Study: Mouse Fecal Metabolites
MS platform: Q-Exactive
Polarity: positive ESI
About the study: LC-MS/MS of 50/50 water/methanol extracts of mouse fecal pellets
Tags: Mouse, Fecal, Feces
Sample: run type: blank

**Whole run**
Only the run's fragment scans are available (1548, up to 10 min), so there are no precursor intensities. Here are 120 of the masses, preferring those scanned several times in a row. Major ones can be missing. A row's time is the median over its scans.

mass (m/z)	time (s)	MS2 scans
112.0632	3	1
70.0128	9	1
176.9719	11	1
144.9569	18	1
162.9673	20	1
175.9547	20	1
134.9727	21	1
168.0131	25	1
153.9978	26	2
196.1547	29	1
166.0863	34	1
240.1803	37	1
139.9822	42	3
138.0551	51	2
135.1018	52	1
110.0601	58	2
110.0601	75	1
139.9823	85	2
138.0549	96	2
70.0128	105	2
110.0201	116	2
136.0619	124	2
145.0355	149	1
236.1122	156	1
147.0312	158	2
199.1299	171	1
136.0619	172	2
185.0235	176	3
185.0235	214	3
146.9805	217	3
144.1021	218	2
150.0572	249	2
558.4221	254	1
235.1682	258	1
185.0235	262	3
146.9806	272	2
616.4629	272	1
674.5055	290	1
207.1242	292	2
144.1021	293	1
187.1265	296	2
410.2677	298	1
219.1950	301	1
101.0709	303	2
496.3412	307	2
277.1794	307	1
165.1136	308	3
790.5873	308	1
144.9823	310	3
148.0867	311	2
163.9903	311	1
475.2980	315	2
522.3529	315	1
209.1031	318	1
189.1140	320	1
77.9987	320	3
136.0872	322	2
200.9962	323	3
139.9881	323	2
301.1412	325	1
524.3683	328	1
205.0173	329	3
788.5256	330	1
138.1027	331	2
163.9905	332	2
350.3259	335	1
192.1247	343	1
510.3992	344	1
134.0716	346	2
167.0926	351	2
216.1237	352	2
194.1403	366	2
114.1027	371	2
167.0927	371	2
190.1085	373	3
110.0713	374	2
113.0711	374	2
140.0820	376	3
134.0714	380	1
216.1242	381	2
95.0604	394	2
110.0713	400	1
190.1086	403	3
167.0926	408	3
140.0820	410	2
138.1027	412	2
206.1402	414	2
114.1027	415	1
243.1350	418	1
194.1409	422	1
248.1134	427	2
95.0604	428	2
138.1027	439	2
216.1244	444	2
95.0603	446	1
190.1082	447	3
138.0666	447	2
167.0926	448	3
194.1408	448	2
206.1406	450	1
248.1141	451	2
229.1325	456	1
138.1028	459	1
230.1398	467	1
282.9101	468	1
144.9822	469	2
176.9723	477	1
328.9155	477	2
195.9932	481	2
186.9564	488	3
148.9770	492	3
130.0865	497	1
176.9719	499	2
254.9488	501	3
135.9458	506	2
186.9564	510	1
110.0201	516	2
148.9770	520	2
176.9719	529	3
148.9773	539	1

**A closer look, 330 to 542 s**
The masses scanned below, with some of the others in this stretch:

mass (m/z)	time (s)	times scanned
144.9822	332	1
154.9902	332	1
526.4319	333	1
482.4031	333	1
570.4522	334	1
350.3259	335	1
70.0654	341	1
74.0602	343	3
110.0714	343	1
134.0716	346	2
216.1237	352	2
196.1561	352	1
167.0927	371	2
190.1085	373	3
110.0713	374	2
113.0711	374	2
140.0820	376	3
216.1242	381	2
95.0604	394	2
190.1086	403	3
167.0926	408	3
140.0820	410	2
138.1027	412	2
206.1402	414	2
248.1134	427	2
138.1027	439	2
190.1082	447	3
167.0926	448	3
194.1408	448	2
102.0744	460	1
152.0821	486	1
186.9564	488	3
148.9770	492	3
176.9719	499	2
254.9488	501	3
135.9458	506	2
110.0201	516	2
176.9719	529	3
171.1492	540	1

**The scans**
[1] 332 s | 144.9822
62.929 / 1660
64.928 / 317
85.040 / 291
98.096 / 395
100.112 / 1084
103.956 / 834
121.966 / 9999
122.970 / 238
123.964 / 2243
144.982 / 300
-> Likely inorganic or metal-containing ion.

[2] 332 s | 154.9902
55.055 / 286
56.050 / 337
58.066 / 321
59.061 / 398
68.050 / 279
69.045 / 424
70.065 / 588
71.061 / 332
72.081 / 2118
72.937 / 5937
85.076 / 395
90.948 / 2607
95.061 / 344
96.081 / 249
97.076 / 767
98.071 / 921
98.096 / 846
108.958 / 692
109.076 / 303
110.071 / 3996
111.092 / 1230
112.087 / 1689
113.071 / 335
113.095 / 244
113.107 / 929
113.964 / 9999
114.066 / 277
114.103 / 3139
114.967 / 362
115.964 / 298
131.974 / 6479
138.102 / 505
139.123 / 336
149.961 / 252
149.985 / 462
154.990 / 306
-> Reads as iron adduct ion (FeC4H7N2O+).

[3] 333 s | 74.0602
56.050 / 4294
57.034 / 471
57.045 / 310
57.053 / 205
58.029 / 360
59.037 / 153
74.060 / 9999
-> Likely formula C3H7NO ([M+H]+, ion C3H8NO+).
Peak assignments: m/z 74.060 C3H8NO+ (precursor); m/z 58.029 C2H4NO+ (CH4 lost); m/z 57.034 C3H5O+ (NH3 lost); m/z 56.050 C3H6N+ (H2O lost)
Structure candidates for C3H7NO [M+H]+, most likely first: Aminoacetone, CC(=O)CN: 42%; Acetone oxime, CC(C)=NO: 6%; N-Methylacetamide, CNC(C)=O: 3%; 3-Aminopropanal, NCCC=O: 3%; none of these: 46%

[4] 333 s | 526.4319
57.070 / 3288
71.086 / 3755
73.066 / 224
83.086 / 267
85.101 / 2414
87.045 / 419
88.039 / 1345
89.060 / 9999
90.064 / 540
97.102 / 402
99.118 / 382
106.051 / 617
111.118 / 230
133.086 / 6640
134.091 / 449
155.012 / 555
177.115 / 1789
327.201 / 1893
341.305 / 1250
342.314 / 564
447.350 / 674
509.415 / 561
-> Tentatively CCCCCCCCCCCCCOCCOCCOCCOCCOCCOCCOCCO or a related isomer (C27H56O8, [M+NH4]+). Likely class: Organooxygen compounds.
Peak assignments: m/z 327.201 C14H31O8+ (C13H29N lost); m/z 97.102 C7H13+; m/z 87.045 C4H7O2+; m/z 85.101 C6H13+; m/z 71.086 C5H11+; m/z 57.070 C4H9+

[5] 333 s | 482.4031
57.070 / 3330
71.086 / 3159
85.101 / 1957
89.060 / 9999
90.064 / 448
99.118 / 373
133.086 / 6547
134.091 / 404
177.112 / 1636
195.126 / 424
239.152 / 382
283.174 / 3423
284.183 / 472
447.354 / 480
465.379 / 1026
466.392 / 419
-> Likely formula C25H52O7 ([M+NH4]+, ion C25H56NO7+).
Peak assignments: m/z 465.379 C25H53O7+ (NH3 lost); m/z 283.174 C12H27O7+ (C13H29N lost); m/z 85.101 C6H13+; m/z 71.086 C5H11+; m/z 57.070 C4H9+
Structure candidates for C25H52O7 [M+NH4]+, most likely first: CCCCCCCCCCCCCOCCOCCOCCOCCOCCOCCO: 13%; CCCCCCCCCCCC(C)OCCOCCOCCOCCOCCOCCO (in silico): 7%; none of these: 80%

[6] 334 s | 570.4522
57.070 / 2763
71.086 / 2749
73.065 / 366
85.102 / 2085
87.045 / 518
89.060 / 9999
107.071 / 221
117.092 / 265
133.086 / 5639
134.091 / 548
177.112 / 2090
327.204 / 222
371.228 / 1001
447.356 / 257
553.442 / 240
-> Likely formula C29H60O9 ([M+NH4]+, ion C29H64NO9+). Likely class: Organooxygen compounds.
Peak assignments: m/z 371.228 C16H35O9+ (C13H29N lost); m/z 177.112 C8H17O4+; m/z 133.086 C6H13O3+; m/z 89.060 C4H9O2+; m/z 87.045 C4H7O2+; m/z 85.102 C6H13+; m/z 71.086 C5H11+; m/z 57.070 C4H9+
Structure candidates for C29H60O9 [M+NH4]+, most likely first: CCCCCCCCCCCCCOCCOCCOCCOCCOCCOCCOCCOCCO: 22%; CCCCCCCCCCCC(C)OCCOCCOCCOCCOCCOCCOCCOCCO: 15%; none of these: 63%

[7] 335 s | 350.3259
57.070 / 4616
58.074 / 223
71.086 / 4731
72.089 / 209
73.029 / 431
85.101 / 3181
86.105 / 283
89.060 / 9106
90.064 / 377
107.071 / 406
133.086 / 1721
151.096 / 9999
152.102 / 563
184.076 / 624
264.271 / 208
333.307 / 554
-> Tentatively 2-[2-(2-tridecoxyethoxy)ethoxy]ethanol, CCCCCCCCCCCCCOCCOCCOCCO or a related isomer (C19H40O4, [M+NH4]+). Likely class: Organooxygen compounds.
Peak assignments: m/z 151.096 C6H15O4+ (C13H29N lost); m/z 107.071 C4H11O3+; m/z 85.101 C6H13+; m/z 73.029 C3H5O2+; m/z 71.086 C5H11+; m/z 57.070 C4H9+

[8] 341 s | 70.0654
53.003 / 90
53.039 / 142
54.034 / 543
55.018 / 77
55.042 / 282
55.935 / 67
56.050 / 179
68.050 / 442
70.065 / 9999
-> Likely formula C4H7N ([M+H]+, ion C4H8N+).
Peak assignments: m/z 70.065 C4H8N+ (precursor); m/z 56.050 C3H6N+ (CH2 lost); m/z 54.034 C3H4N+ (CH4 lost); m/z 53.039 C4H5+ (NH3 lost)
Structure candidates for C4H7N [M+H]+, most likely first: 1-Pyrroline, C1=NCCC1: 15%; 2-methylcyclopropan-1-imine, CC1CC1=N: 4%; none of these: 81%

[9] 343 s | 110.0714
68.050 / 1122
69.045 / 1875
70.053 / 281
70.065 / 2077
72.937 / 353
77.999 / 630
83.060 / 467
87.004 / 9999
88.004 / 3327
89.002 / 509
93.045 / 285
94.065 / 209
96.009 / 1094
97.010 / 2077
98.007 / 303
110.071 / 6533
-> The ion is C5H8N3+. This scan alone may not settle the call. Much of the strong signal is not assigned to this ion.

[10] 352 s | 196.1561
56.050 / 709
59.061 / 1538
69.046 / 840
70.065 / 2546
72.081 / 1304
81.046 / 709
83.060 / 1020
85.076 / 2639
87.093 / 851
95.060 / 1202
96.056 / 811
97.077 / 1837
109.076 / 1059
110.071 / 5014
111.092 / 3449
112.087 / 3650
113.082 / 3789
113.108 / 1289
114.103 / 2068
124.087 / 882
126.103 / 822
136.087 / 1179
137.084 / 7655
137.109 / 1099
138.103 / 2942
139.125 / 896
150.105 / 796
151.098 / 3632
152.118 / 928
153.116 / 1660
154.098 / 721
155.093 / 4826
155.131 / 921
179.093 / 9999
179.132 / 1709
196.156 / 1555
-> Best ion formula, uncertain: C9H18N5+.
Peak assignments: m/z 196.156 C9H18N5+ (precursor); m/z 152.118 C8H14N3+ (CH4N2 lost); m/z 151.098 C7H11N4+ (C2H7N lost); m/z 138.103 C7H12N3+ (C2H6N2 lost); m/z 136.087 C7H10N3+ (C2H8N2 lost); m/z 126.103 C6H12N3+ (C3H6N2 lost); m/z 124.087 C6H10N3+ (C3H8N2 lost); m/z 114.103 C5H12N3+ (C4H6N2 lost); m/z 113.108 C6H13N2+ (C3H5N3 lost); m/z 113.082 C4H9N4+ (C5H9N lost); m/z 112.087 C5H10N3+ (C4H8N2 lost); m/z 111.092 C6H11N2+ (C3H7N3 lost); m/z 110.071 C5H8N3+ (C4H10N2 lost); m/z 109.076 C6H9N2+ (C3H9N3 lost); m/z 97.077 C5H9N2+ (C4H9N3 lost); m/z 96.056 C4H6N3+ (C5H12N2 lost); m/z 95.060 C5H7N2+ (C4H11N3 lost); m/z 87.093 C4H11N2+ (C5H7N3 lost); m/z 85.076 C4H9N2+ (C5H9N3 lost); m/z 83.060 C4H7N2+ (C5H11N3 lost); m/z 81.046 C4H5N2+ (C5H13N3 lost); m/z 72.081 C4H10N+ (C5H8N4 lost); m/z 70.065 C4H8N+ (C5H10N4 lost); m/z 69.046 C3H5N2+ (C6H13N3 lost); m/z 59.061 C2H7N2+ (C7H11N3 lost); m/z 56.050 C3H6N+ (C6H12N4 lost)

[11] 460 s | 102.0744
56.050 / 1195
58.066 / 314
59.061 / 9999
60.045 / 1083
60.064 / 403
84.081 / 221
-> Likely formula C4H8N2O ([M+H]+, ion C4H9N2O+). What was isolated is the M+1 isotope of that ion.

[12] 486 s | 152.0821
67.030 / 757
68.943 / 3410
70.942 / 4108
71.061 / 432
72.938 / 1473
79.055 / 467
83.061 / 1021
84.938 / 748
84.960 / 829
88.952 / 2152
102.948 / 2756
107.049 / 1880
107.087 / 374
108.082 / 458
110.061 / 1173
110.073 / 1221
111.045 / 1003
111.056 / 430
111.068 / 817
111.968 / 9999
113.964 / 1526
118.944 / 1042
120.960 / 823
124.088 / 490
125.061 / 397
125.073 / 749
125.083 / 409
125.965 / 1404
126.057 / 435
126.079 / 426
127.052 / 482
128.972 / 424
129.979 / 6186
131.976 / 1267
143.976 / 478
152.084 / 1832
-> The ion is C7H10N3O+. Much of the strong signal is not assigned to this ion.

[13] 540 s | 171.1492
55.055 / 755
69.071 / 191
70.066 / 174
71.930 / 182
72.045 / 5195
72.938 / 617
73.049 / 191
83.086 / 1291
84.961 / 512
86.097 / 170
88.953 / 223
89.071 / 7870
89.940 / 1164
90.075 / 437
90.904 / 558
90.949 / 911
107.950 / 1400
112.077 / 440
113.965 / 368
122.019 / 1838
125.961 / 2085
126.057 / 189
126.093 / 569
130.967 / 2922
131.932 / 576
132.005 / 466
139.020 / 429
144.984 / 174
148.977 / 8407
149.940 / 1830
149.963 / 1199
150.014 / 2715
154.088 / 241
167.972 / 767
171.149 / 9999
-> Best ion formula, uncertain: C9H19N2O+.

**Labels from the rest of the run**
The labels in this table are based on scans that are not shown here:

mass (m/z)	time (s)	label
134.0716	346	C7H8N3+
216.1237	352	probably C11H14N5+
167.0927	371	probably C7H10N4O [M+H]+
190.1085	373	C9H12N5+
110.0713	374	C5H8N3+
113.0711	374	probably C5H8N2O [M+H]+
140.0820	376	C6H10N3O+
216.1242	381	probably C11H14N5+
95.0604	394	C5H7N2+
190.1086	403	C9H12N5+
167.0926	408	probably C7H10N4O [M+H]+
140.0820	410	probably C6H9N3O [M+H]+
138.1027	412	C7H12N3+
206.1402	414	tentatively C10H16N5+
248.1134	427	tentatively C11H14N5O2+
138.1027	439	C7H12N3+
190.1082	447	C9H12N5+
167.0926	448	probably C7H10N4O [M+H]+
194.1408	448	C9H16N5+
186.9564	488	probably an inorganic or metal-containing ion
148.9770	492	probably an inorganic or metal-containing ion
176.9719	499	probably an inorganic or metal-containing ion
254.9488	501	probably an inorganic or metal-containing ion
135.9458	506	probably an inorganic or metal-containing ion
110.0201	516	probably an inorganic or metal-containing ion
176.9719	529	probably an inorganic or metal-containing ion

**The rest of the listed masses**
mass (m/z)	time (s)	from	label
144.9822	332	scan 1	probably an inorganic or metal-containing ion
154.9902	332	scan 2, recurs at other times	probably an iron adduct ion (perhaps background, or a peak's tail)
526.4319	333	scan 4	tentatively CCCCCCCCCCCCCOCCOCCOCCOCCOCCOCCOCCO or an isomer, C27H56O8 [M+NH4]+, usually a lab contaminant
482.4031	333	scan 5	probably C25H52O7 [M+NH4]+
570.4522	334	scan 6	probably C29H60O9 [M+NH4]+
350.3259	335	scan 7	tentatively 2-[2-(2-tridecoxyethoxy)ethoxy]ethanol or an isomer, C19H40O4 [M+NH4]+, usually a lab contaminant
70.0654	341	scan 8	probably C4H7N [M+H]+
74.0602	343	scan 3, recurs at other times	probably C3H7NO [M+H]+ (perhaps background, or a peak's tail)
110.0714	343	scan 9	probably C5H8N3+ (the spectrum may be mixed)
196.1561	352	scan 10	tentatively C9H18N5+
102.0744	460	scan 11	perhaps an isotope peak of C4H9N2O+
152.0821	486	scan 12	probably C7H10N3O+ (the spectrum may be mixed)
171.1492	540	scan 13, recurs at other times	tentatively C9H19N2O+ (perhaps background, or a peak's tail)